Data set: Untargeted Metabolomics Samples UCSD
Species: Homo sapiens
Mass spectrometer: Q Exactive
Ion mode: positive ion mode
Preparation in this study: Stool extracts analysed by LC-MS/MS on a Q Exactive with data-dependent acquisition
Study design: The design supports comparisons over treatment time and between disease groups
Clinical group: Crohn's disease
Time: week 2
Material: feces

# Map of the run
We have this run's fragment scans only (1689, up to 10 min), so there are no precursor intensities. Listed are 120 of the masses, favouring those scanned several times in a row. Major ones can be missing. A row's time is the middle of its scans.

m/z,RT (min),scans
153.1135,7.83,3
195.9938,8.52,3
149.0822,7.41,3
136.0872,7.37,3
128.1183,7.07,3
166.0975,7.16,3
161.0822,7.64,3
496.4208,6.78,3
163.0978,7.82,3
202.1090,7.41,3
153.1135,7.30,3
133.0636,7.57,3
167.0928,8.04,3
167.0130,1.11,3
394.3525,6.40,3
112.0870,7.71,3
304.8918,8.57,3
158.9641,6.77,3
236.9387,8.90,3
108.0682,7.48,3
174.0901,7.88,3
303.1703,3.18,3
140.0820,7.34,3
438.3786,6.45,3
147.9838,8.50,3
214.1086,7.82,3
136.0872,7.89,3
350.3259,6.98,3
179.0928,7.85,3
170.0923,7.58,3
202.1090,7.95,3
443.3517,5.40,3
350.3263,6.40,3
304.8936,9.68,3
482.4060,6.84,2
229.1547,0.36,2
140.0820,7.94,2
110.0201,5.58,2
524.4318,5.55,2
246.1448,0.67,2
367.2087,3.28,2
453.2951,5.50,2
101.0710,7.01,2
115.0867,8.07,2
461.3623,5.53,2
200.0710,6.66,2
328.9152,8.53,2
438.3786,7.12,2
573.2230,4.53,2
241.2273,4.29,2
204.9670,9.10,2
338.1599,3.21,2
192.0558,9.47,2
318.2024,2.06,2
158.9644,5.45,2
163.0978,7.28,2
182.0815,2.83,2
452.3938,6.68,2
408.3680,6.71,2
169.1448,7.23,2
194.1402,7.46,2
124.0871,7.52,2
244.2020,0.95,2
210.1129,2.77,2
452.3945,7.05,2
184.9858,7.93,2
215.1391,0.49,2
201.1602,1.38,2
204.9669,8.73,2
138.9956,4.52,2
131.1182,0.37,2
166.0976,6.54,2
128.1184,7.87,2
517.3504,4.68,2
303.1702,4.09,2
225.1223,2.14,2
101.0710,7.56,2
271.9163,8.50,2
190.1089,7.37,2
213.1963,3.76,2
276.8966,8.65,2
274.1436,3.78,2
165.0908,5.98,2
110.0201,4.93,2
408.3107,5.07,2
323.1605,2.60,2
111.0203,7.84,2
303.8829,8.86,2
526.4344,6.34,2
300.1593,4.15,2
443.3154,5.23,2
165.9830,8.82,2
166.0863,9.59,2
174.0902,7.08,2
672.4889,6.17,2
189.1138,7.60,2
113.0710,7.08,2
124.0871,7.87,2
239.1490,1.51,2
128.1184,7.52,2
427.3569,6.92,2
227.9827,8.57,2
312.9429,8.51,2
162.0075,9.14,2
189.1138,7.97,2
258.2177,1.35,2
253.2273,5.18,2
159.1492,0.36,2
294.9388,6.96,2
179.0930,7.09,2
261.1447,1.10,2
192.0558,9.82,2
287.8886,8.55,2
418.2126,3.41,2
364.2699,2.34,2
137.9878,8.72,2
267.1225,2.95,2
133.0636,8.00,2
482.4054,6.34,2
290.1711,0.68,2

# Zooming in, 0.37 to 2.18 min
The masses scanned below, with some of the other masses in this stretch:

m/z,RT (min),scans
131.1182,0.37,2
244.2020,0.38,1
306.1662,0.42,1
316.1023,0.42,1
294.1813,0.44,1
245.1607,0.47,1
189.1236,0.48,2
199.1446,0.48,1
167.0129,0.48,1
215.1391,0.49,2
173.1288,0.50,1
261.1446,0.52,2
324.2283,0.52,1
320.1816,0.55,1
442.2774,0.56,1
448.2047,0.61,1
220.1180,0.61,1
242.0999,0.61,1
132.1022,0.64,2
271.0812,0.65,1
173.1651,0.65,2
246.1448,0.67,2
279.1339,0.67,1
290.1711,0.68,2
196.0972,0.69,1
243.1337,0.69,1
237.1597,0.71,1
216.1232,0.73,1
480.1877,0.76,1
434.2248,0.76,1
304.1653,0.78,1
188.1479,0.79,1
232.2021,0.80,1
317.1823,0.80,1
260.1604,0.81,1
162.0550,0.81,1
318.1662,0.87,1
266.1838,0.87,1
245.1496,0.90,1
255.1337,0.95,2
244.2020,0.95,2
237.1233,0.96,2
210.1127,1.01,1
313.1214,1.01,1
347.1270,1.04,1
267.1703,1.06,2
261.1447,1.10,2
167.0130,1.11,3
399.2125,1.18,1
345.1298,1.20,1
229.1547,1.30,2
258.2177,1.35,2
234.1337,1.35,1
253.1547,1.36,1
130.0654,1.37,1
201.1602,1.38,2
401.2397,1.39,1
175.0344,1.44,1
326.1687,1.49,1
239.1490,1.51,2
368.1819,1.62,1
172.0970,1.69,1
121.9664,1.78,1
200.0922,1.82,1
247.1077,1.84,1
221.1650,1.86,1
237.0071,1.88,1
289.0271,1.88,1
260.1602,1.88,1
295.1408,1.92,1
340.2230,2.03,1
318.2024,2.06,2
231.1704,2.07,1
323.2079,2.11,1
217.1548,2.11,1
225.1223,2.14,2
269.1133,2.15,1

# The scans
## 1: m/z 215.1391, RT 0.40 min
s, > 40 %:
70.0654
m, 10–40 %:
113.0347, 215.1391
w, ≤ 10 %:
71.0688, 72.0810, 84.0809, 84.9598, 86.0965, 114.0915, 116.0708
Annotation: Ion C10H19N2O3+, likely [M+H]+ of C10H18N2O3; structure open. Class: Carboxylic acids and derivatives.
Peaks:
70.0654: C4H8N+
72.0810: C4H10N+
84.0809: C5H10N+
113.0347: C4H5N2O2+
114.0915: C6H12NO+
116.0708: C5H10NO2+
215.1391: C10H19N2O3+ (precursor)

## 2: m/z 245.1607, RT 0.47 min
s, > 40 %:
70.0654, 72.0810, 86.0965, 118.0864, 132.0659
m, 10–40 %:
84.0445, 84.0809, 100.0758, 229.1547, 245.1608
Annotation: Ion C10H21N4O3+, likely [M+H]+ of C10H20N4O3; structure open. Class: Carboxylic acids and derivatives.
Peaks:
70.0654: C4H8N+
72.0810: C4H10N+
84.0445: C4H6NO+
84.0809: C5H10N+
86.0965: C5H12N+
100.0758: C5H10NO+
118.0864: C5H12NO2+
132.0659: C5H10NO3+
245.1608: C10H21N4O3+ (precursor)

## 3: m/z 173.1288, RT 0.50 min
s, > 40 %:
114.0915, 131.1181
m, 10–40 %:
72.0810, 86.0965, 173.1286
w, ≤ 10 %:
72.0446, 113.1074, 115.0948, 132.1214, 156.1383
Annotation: Composition C8H17N2O2+; not identified further. Class: Carboxylic acids and derivatives. Possibly formed in the source.
Peaks:
72.0810: C4H10N+
86.0965: C5H12N+
113.1074: C6H13N2+
114.0915: C6H12NO+
131.1181: C6H15N2O+
173.1286: C8H17N2O2+ (precursor)

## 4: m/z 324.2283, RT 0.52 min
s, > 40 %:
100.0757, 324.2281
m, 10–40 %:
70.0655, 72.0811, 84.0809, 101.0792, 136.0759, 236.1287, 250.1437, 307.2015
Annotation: Level 4: C17H29N3O3 | [M+H]+.
Peaks:
70.0655: C4H8N+
72.0811: C4H10N+
84.0809: C5H10N+
100.0757: C5H10NO+
136.0759: C8H10NO+
236.1287: C13H18NO3+
250.1437: C14H20NO3+
307.2015: C17H27N2O3+
324.2281: C17H30N3O3+ (precursor)

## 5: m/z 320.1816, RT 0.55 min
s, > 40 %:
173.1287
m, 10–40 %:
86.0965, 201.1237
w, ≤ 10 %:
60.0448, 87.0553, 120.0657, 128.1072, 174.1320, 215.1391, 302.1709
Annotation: Ion C13H26N3O6+, likely [M+H]+ of C13H25N3O6; structure open. Class: Polypeptides.
Possible structures for C13H25N3O6 [M+H]+ (probability):
Ser-Ile-Thr, CCC(C)C(NC(=O)C(N)CO)C(=O)NC(C(=O)O)C(C)O, p=43%
Ser-Leu-Thr, CC(C)CC(NC(=O)C(N)CO)C(=O)NC(C(=O)O)C(C)O, p=7%
other, p=50%
Peaks:
60.0448: C2H6NO+
86.0965: C5H12N+
87.0553: C3H7N2O+
120.0657: C4H10NO3+
128.1072: C7H14NO+
173.1287: C8H17N2O2+
201.1237: C9H17N2O3+
215.1391: C10H19N2O3+
302.1709: C13H24N3O5+

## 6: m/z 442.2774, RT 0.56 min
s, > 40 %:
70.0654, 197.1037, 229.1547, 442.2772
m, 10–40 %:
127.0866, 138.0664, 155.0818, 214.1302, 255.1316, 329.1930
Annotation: Ion C19H36N7O5+, likely [M+H]+ of C19H35N7O5; structure open. Class: Polypeptides.
Peaks:
70.0654: C4H8N+
127.0866: C6H11N2O+
138.0664: C6H8N3O+
155.0818: C7H11N2O2+
197.1037: C8H13N4O2+
214.1302: C8H16N5O2+
229.1547: C11H21N2O3+
329.1930: C13H25N6O4+
442.2772: C19H36N7O5+ (precursor)

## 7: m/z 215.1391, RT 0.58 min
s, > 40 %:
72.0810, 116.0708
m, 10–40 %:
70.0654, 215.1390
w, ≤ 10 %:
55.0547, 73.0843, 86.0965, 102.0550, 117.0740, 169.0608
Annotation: Valylproline, C10H18N2O3, [M+H]+, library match (level 2). SMILES C(C)(C)C(N)C(=O)N1CCCC1C(=O)O. Compound class: Organic acids and derivatives / Carboxylic acids and derivatives.
Peaks:
55.0547: C4H7+
70.0654: C4H8N+ pyrrolinium (proline/pyrrolidine immonium)
72.0810: C4H10N+ valine immonium
86.0965: C5H12N+
116.0708: C5H10NO2+ (*N1CCCC1C(=O)O)
215.1390: C10H19N2O3+ (precursor)

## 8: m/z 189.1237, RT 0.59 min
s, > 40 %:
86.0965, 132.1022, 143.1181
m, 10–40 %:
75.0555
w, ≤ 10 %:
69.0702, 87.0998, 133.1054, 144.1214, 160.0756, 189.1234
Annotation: Ion C8H17N2O3+, likely [M+H]+ of C8H16N2O3; structure open. Class: Carboxylic acids and derivatives.
Possible structures for C8H16N2O3 [M+H]+ (probability):
Gly-Ile, CCC(C)C(NC(=O)CN)C(=O)O, p=15%
Gly-Leu, CC(C)CC(NC(=O)CN)C(=O)O, p=12%
other, p=73%
Peaks:
69.0702: C5H9+
75.0555: C2H7N2O+
86.0965: C5H12N+
132.1022: C6H14NO2+
143.1181: C7H15N2O+
189.1234: C8H17N2O3+ (precursor)

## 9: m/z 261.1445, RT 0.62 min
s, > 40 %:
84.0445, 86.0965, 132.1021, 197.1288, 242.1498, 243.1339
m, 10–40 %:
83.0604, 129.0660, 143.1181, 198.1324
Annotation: Ion C11H21N2O5+, likely [M+H]+ of C11H20N2O5; structure open. Class: Carboxylic acids and derivatives.
Possible structures for C11H20N2O5 [M+H]+ (probability):
glutamylisoleucine, CCC(C)C(NC(=O)C(N)CCC(=O)O)C(=O)O, p=43%
Glu-Leu, CC(C)CC(NC(=O)C(N)CCC(=O)O)C(=O)O, p=3%
gamma-Glu-Ile, CCC(C)C(NC(=O)CCC(N)C(=O)O)C(=O)O, p=3%
other, p=51%
Peaks:
83.0604: C4H7N2+
84.0445: C4H6NO+
86.0965: C5H12N+
129.0660: C5H9N2O2+
132.1021: C6H14NO2+
143.1181: C7H15N2O+
197.1288: C10H17N2O2+
243.1339: C11H19N2O4+

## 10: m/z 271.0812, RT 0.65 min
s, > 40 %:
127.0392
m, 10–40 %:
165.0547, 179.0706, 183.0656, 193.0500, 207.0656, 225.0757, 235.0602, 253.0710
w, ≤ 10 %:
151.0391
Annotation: Composition C12H15O7+; not identified further.
Peaks:
127.0392: C6H7O3+
151.0391: C8H7O3+
165.0547: C9H9O3+
179.0706: C10H11O3+
183.0656: C9H11O4+
193.0500: C10H9O4+
207.0656: C11H11O4+
225.0757: C11H13O5+
235.0602: C12H11O5+
253.0710: C12H13O6+

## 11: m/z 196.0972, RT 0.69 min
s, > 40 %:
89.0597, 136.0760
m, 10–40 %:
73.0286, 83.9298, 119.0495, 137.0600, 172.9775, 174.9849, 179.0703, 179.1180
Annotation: Composition C10H14NO3+; not identified further.
Possible structures for C10H13NO3 [M+H]+ (probability):
Tyrosine methyl ester, COC(=O)C(N)Cc1ccc(O)cc1, p=26%
other, p=74%
Peaks:
73.0286: C3H5O2+
89.0597: C4H9O2+
119.0495: C8H7O+
136.0760: C8H10NO+
137.0600: C8H9O2+
179.0703: C10H11O3+

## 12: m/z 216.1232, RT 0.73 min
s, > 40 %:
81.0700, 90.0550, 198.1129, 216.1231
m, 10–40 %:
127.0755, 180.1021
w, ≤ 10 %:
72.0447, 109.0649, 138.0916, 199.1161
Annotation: Ion C10H18NO4+, likely [M+H]+ of C10H17NO4; structure open.
Peaks:
72.0447: C3H6NO+
81.0700: C6H9+
90.0550: C3H8NO2+
109.0649: C7H9O+
127.0755: C7H11O2+
138.0916: C8H12NO+
180.1021: C10H14NO2+
198.1129: C10H16NO3+
216.1231: C10H18NO4+ (precursor)

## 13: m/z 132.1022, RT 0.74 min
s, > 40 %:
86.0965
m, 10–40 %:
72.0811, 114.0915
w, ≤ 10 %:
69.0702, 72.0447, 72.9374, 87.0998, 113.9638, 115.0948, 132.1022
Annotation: Ion C6H14NO2+, likely [M+H]+ of C6H13NO2; structure open. Class: Carboxylic acids and derivatives.
Possible structures for C6H13NO2 [M+H]+ (probability):
Leucine, CC(C)CC(N)C(=O)O, p=24%
Isoleucine, CCC(C)C(N)C(=O)O, p=10%
other, p=66%
Peaks:
72.0811: C4H10N+
86.0965: C5H12N+
114.0915: C6H12NO+
132.1022: C6H14NO2+ (precursor)

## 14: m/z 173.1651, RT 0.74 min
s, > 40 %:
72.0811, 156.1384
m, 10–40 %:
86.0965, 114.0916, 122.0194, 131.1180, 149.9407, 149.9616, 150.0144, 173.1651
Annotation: Ion C9H21N2O+, likely [M+H]+ of C9H20N2O; structure open.
Peaks:
72.0811: C4H10N+
86.0965: C5H12N+
114.0916: C6H12NO+
131.1180: C6H15N2O+
156.1384: C9H18NO+
173.1651: C9H21N2O+ (precursor)

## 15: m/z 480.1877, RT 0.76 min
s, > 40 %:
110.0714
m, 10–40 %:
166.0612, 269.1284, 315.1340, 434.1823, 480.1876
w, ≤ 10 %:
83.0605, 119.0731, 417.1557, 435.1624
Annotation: Ion C24H26N5O6+, likely [M+H]+ of C24H25N5O6; structure open. Class: Carboxylic acids and derivatives.
Possible structures for C24H25N5O6 [M+H]+ (probability):
NC1Cc2ccc(O)c(c2)Oc2ccc(cc2)CC(C(=O)O)NC(=O)C(Cc2cnc[nH]2)NC1=O (in silico), p=12%
other, p=88%
Peaks:
83.0605: C4H7N2+
110.0714: C5H8N3+
166.0612: C7H8N3O2+
269.1284: C16H17N2O2+
315.1340: C17H19N2O4+
417.1557: C23H21N4O4+
434.1823: C23H24N5O4+
480.1876: C24H26N5O6+ (precursor)

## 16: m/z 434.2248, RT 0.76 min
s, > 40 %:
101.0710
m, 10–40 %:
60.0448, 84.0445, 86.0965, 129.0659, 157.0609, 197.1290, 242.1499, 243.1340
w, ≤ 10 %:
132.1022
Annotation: Ion C17H32N5O8+, likely [M+H]+ of C17H31N5O8; structure open. Class: Polypeptides.
Peaks:
60.0448: C2H6NO+
84.0445: C4H6NO+
86.0965: C5H12N+
101.0710: C4H9N2O+
129.0659: C5H9N2O2+
132.1022: C6H14NO2+
157.0609: C6H9N2O3+
197.1290: C10H17N2O2+
242.1499: C11H20N3O3+
243.1340: C11H19N2O4+

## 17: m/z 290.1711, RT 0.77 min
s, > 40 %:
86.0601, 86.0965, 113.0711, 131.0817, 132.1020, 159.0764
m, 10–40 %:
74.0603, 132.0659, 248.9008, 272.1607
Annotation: Ion C12H24N3O5+, likely [M+H]+ of C12H23N3O5; structure open. Class: Carboxylic acids and derivatives.
Possible structures for C12H23N3O5 [M+H]+ (probability):
Gly-Thr-Leu, CC(C)CC(NC(=O)C(NC(=O)CN)C(C)O)C(=O)O, p=14%
Gly-Thr-Ile, CCC(C)C(NC(=O)C(NC(=O)CN)C(C)O)C(=O)O, p=3%
other, p=83%
Peaks:
74.0603: C3H8NO+
86.0601: C4H8NO+
86.0965: C5H12N+
113.0711: C5H9N2O+
131.0817: C5H11N2O2+
132.0659: C5H10NO3+
132.1020: C6H14NO2+
159.0764: C6H11N2O3+
272.1607: C12H22N3O4+

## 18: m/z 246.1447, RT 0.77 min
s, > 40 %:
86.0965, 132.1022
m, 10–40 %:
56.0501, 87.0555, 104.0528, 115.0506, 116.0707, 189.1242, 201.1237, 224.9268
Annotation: Ion C10H20N3O4+, likely [M+H]+ of C10H19N3O4; structure open. Class: Carboxylic acids and derivatives.
Possible structures for C10H19N3O4 [M+H]+ (probability):
Gly-Gly-Ile, CCC(C)C(NC(=O)CNC(=O)CN)C(=O)O, p=11%
Gly-Gly-Leu, CC(C)CC(NC(=O)CNC(=O)CN)C(=O)O, p=7%
other, p=82%
Peaks:
56.0501: C3H6N+
86.0965: C5H12N+
87.0555: C3H7N2O+
115.0506: C4H7N2O2+
116.0707: C5H10NO2+
132.1022: C6H14NO2+
189.1242: C8H17N2O3+
201.1237: C9H17N2O3+

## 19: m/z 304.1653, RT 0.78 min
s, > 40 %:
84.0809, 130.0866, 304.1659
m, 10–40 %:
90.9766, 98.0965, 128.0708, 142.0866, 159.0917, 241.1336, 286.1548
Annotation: Ion C16H22N3O3+, likely [M+H]+ of C16H21N3O3; structure open.
Peaks:
84.0809: C5H10N+
98.0965: C6H12N+
128.0708: C6H10NO2+
130.0866: C6H12NO2+
142.0866: C7H12NO2+
159.0917: C10H11N2+
241.1336: C15H17N2O+
286.1548: C16H20N3O2+
304.1659: C16H22N3O3+ (precursor)

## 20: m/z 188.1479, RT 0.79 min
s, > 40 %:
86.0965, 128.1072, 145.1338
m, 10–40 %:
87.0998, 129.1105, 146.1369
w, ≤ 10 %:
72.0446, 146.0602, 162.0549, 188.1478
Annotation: [M+H]+ of C9H18N2O2: N-(5-acetamidopentyl)acetamide, CC(=O)NCCCCCNC(C)=O. Class: Carboxylic acids and derivatives. What was isolated is the M+1 isotope of that ion.

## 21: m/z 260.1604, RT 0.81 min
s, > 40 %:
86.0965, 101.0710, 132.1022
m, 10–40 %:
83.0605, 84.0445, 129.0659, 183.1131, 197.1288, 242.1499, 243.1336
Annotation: Ion C11H22N3O4+, likely [M+H]+ of C11H21N3O4; structure open. Class: Carboxylic acids and derivatives.
Peaks:
83.0605: C4H7N2+
84.0445: C4H6NO+
86.0965: C5H12N+
101.0710: C4H9N2O+
129.0659: C5H9N2O2+
132.1022: C6H14NO2+
183.1131: C9H15N2O2+
197.1288: C10H17N2O2+
242.1499: C11H20N3O3+
243.1336: C11H19N2O4+

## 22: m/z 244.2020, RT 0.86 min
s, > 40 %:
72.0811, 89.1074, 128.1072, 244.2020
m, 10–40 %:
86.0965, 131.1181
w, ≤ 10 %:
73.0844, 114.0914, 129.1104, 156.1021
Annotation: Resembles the [M+H]+ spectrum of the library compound (NCCCCNC(=O)C(N)CO, m/z 176.1394); the precursor differs by +C5H8. (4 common, 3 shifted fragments) Likely C12H25N3O2, observed as [M+H]+. Treat the relationship as a lead only.
Peaks:
72.0811: C4H10N+
89.1074: C4H13N2+
128.1072: C7H14NO+
244.2020: C12H26N3O2+ (precursor)

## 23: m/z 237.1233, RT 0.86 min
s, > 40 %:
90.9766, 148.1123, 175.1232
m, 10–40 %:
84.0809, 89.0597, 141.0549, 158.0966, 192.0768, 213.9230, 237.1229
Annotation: Composition C12H17N2O3+; not identified further.
Peaks:
84.0809: C5H10N+
141.0549: C7H9O3+
148.1123: C10H14N+
158.0966: C11H12N+
175.1232: C11H15N2+
237.1229: C12H17N2O3+ (precursor)

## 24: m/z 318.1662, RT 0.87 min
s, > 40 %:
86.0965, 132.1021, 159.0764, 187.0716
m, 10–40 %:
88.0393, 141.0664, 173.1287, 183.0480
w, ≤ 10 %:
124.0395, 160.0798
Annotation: Ion C13H24N3O6+, likely [M+H]+ of C13H23N3O6; structure open.
Peaks:
86.0965: C5H12N+
88.0393: C3H6NO2+
124.0395: C6H6NO2+
132.1021: C6H14NO2+
141.0664: C6H9N2O2+
159.0764: C6H11N2O3+
173.1287: C8H17N2O2+
187.0716: C7H11N2O4+

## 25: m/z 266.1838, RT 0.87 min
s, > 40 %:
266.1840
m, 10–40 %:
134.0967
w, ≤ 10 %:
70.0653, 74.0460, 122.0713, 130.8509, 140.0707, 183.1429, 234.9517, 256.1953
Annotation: Comes out with scan 22, and together they fit one molecule, C12H25N3O2, as [M+H]+ there and [M+Na]+ here. That would make the ion C12H25N3NaO2+.
Peaks:
70.0653: C4H8N+
122.0713: C6H8N3+
134.0967: C9H12N+
140.0707: C7H10NO2+
266.1840: C12H25N3NaO2+ (precursor)

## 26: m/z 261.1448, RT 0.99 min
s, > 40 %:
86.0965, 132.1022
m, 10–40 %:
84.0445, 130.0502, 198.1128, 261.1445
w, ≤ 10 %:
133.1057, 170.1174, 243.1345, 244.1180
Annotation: Putatively gamma-Glutamylleucine (C11H20N2O5, [M+H]+): CC(C)CC(N=C(O)CCC(N)C(=O)O)C(=O)O No standard was run, so an isomer is possible. (Organic acids and derivatives / Carboxylic acids and derivatives).
Peaks:
84.0445: C4H6NO+
86.0965: C5H12N+
130.0502: C5H8NO3+
132.1022: C6H14NO2+
170.1174: C9H16NO2+
198.1128: C10H16NO3+
243.1345: C11H19N2O4+
244.1180: C11H18NO5+
261.1445: C11H21N2O5+ (precursor)

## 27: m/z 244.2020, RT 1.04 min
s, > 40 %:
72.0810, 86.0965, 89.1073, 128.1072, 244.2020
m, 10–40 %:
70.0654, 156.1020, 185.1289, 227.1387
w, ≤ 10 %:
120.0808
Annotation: Ion C12H26N3O2+, likely [M+H]+ of C12H25N3O2; structure open. Class: Carboxylic acids and derivatives.
Possible structures for C12H25N3O2 [M+H]+ (probability):
CC(=O)NC(CC(C)C)C(=O)NCCCCN (in silico), p=12%
CCC(C)C(NC(C)=O)C(=O)NCCCCN (in silico), p=6%
other, p=82%
Peaks:
70.0654: C4H8N+
72.0810: C4H10N+
86.0965: C5H12N+
89.1073: C4H13N2+
120.0808: C8H10N+
128.1072: C7H14NO+
156.1020: C8H14NO2+
185.1289: C9H17N2O2+
244.2020: C12H26N3O2+ (precursor)

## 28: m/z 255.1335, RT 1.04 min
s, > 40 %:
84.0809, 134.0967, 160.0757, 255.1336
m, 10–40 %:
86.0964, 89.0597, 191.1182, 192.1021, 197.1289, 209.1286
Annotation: Composition C12H19N2O4+; not identified further.
Peaks:
84.0809: C5H10N+
86.0964: C5H12N+
89.0597: C4H9O2+
134.0967: C9H12N+
160.0757: C10H10NO+
191.1182: C11H15N2O+
192.1021: C11H14NO2+
197.1289: C10H17N2O2+
209.1286: C11H17N2O2+
255.1336: C12H19N2O4+ (precursor)

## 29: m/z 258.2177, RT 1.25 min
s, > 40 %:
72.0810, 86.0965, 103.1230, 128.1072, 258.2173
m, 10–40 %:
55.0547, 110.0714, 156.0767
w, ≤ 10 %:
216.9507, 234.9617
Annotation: Ion C13H28N3O2+, likely [M+H]+ of C13H27N3O2; structure open. Class: Carboxylic acids and derivatives.
Peaks:
55.0547: C4H7+
72.0810: C4H10N+
86.0965: C5H12N+
103.1230: C5H15N2+
110.0714: C5H8N3+
128.1072: C7H14NO+
258.2173: C13H28N3O2+ (precursor)

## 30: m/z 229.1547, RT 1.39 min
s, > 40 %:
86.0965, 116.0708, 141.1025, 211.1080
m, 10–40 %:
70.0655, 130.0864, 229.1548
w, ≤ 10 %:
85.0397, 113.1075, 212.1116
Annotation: Ion C11H21N2O3+, likely [M+H]+ of C11H20N2O3; structure open.
Peaks:
70.0655: C4H8N+
85.0397: C3H5N2O+
86.0965: C5H12N+
113.1075: C6H13N2+
116.0708: C5H10NO2+
130.0864: C6H12NO2+
141.1025: C7H13N2O+
229.1548: C11H21N2O3+ (precursor)

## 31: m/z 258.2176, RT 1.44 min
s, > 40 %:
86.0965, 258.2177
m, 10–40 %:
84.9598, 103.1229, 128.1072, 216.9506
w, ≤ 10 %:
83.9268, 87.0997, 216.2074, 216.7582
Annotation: Ion C13H28N3O2+, likely [M+H]+ of C13H27N3O2; structure open. Class: Carboxylic acids and derivatives.
Possible structures for C13H27N3O2 [M+H]+ (probability):
CC(=O)NC(CC(C)C)C(=O)NCCCCCN (in silico), p=10%
CCC(C)C(NC(C)=O)C(=O)NCCCCCN (in silico), p=8%
other, p=82%
Peaks:
86.0965: C5H12N+
103.1229: C5H15N2+
128.1072: C7H14NO+
216.2074: C11H26N3O+
258.2177: C13H28N3O2+ (precursor)

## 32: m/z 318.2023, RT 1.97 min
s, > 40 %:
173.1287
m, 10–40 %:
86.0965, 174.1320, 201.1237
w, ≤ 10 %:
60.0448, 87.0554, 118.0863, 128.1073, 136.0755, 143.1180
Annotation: Ion C14H28N3O5+, likely [M+H]+ of C14H27N3O5; structure open. Class: Carboxylic acids and derivatives.
Possible structures for C14H27N3O5 [M+H]+ (probability):
Ser-Ile-Val, CCC(C)C(NC(=O)C(N)CO)C(=O)NC(C(=O)O)C(C)C, p=35%
Ser-Leu-Val, CC(C)CC(NC(=O)C(N)CO)C(=O)NC(C(=O)O)C(C)C, p=11%
other, p=54%
Peaks:
60.0448: C2H6NO+
86.0965: C5H12N+
87.0554: C3H7N2O+
118.0863: C5H12NO2+
128.1073: C7H14NO+
173.1287: C8H17N2O2+
201.1237: C9H17N2O3+

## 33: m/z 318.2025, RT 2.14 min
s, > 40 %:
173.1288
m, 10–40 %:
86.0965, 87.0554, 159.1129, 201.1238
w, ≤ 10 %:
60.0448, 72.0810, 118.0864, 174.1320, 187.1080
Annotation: Ion C14H28N3O5+, likely [M+H]+ of C14H27N3O5; structure open. Class: Carboxylic acids and derivatives.
Possible structures for C14H27N3O5 [M+H]+ (probability):
Ser-Val-Ile, CCC(C)C(NC(=O)C(NC(=O)C(N)CO)C(C)C)C(=O)O, p=20%
Ser-Val-Leu, CC(C)CC(NC(=O)C(NC(=O)C(N)CO)C(C)C)C(=O)O, p=15%
Ser-Leu-Val, CC(C)CC(NC(=O)C(N)CO)C(=O)NC(C(=O)O)C(C)C, p=7%
other, p=58%
Peaks:
60.0448: C2H6NO+
72.0810: C4H10N+
86.0965: C5H12N+
87.0554: C3H7N2O+
118.0864: C5H12NO2+
159.1129: C7H15N2O2+
173.1288: C8H17N2O2+
201.1238: C9H17N2O3+

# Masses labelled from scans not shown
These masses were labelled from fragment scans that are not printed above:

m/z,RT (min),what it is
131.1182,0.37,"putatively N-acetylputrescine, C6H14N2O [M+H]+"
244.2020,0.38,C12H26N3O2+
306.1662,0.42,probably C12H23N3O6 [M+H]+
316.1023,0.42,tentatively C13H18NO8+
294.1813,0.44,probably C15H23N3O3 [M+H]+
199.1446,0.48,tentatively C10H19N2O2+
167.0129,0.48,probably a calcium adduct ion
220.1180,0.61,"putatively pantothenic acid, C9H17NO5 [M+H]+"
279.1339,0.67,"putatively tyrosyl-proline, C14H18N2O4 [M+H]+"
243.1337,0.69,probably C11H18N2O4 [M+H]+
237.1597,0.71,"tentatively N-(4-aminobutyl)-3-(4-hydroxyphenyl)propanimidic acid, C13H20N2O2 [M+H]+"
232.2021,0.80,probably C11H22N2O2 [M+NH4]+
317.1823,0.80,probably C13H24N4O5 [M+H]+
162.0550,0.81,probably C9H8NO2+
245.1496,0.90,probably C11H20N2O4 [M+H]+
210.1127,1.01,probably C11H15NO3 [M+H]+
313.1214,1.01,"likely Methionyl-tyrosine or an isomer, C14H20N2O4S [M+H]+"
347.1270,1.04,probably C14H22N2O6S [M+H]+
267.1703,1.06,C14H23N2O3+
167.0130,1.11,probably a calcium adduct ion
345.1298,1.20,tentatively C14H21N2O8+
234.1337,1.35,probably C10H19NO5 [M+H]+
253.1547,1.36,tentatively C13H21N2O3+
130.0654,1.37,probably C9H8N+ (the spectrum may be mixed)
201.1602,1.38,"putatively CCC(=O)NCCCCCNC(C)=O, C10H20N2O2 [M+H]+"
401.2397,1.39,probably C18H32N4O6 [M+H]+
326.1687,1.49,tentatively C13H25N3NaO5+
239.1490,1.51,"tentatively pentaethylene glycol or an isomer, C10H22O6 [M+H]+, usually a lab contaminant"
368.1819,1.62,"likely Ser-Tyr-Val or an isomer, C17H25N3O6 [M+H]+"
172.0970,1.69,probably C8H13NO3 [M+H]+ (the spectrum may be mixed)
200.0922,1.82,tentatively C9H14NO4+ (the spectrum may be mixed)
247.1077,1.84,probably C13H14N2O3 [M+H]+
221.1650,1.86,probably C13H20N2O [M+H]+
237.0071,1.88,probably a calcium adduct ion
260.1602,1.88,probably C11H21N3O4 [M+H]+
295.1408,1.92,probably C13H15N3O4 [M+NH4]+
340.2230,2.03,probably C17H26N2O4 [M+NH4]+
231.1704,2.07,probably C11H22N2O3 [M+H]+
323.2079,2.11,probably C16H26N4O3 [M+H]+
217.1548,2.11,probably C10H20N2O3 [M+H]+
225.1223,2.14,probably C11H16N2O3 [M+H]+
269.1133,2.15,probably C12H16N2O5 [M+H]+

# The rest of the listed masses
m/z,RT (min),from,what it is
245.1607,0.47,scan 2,probably C10H20N4O3 [M+H]+
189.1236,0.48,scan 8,probably C8H16N2O3 [M+H]+
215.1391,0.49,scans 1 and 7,"putatively Valylproline, C10H18N2O3 [M+H]+"
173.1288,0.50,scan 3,C8H17N2O2+
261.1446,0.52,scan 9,probably C11H20N2O5 [M+H]+
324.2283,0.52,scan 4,probably C17H29N3O3 [M+H]+
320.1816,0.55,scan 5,probably C13H25N3O6 [M+H]+
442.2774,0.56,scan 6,probably C19H35N7O5 [M+H]+
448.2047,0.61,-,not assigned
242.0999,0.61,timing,probably [M+Na]+ of the molecule that gives 220.1180 (putatively pantothenic acid)
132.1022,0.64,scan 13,probably C6H13NO2 [M+H]+
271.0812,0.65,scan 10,C12H15O7+
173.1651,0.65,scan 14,probably C9H20N2O [M+H]+
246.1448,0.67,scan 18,probably C10H19N3O4 [M+H]+
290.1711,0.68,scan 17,probably C12H23N3O5 [M+H]+
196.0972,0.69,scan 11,C10H14NO3+
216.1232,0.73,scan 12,probably C10H17NO4 [M+H]+
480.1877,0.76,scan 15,probably C24H25N5O6 [M+H]+
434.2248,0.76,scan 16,probably C17H31N5O8 [M+H]+
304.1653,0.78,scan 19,probably C16H21N3O3 [M+H]+
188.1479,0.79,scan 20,perhaps an isotope peak of C9H19N2O2+
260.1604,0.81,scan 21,probably C11H21N3O4 [M+H]+
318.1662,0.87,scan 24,probably C13H23N3O6 [M+H]+
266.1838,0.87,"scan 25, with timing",probably [M+Na]+ of the molecule that gives 244.2020 (C12H25N3O2)
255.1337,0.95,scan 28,C12H19N2O4+
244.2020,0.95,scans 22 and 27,probably C12H25N3O2 [M+H]+
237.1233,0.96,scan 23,C12H17N2O3+
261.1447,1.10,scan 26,"putatively gamma-Glutamylleucine or an isomer, C11H20N2O5 [M+H]+"
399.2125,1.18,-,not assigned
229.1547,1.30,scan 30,probably C11H20N2O3 [M+H]+
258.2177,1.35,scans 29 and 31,probably C13H27N3O2 [M+H]+
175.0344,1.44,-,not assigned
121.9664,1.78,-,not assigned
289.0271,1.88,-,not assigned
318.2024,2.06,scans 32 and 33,probably C14H27N3O5 [M+H]+

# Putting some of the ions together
- At 0.61 min, 2 masses probably come from one molecule, putatively pantothenic acid (C9H17NO5): 220.1180 [M+H]+ and 242.0999 [M+Na]+.
- At 0.95 min, 2 masses probably come from one molecule, C12H25N3O2: 244.2020 [M+H]+ and 266.1838 [M+Na]+.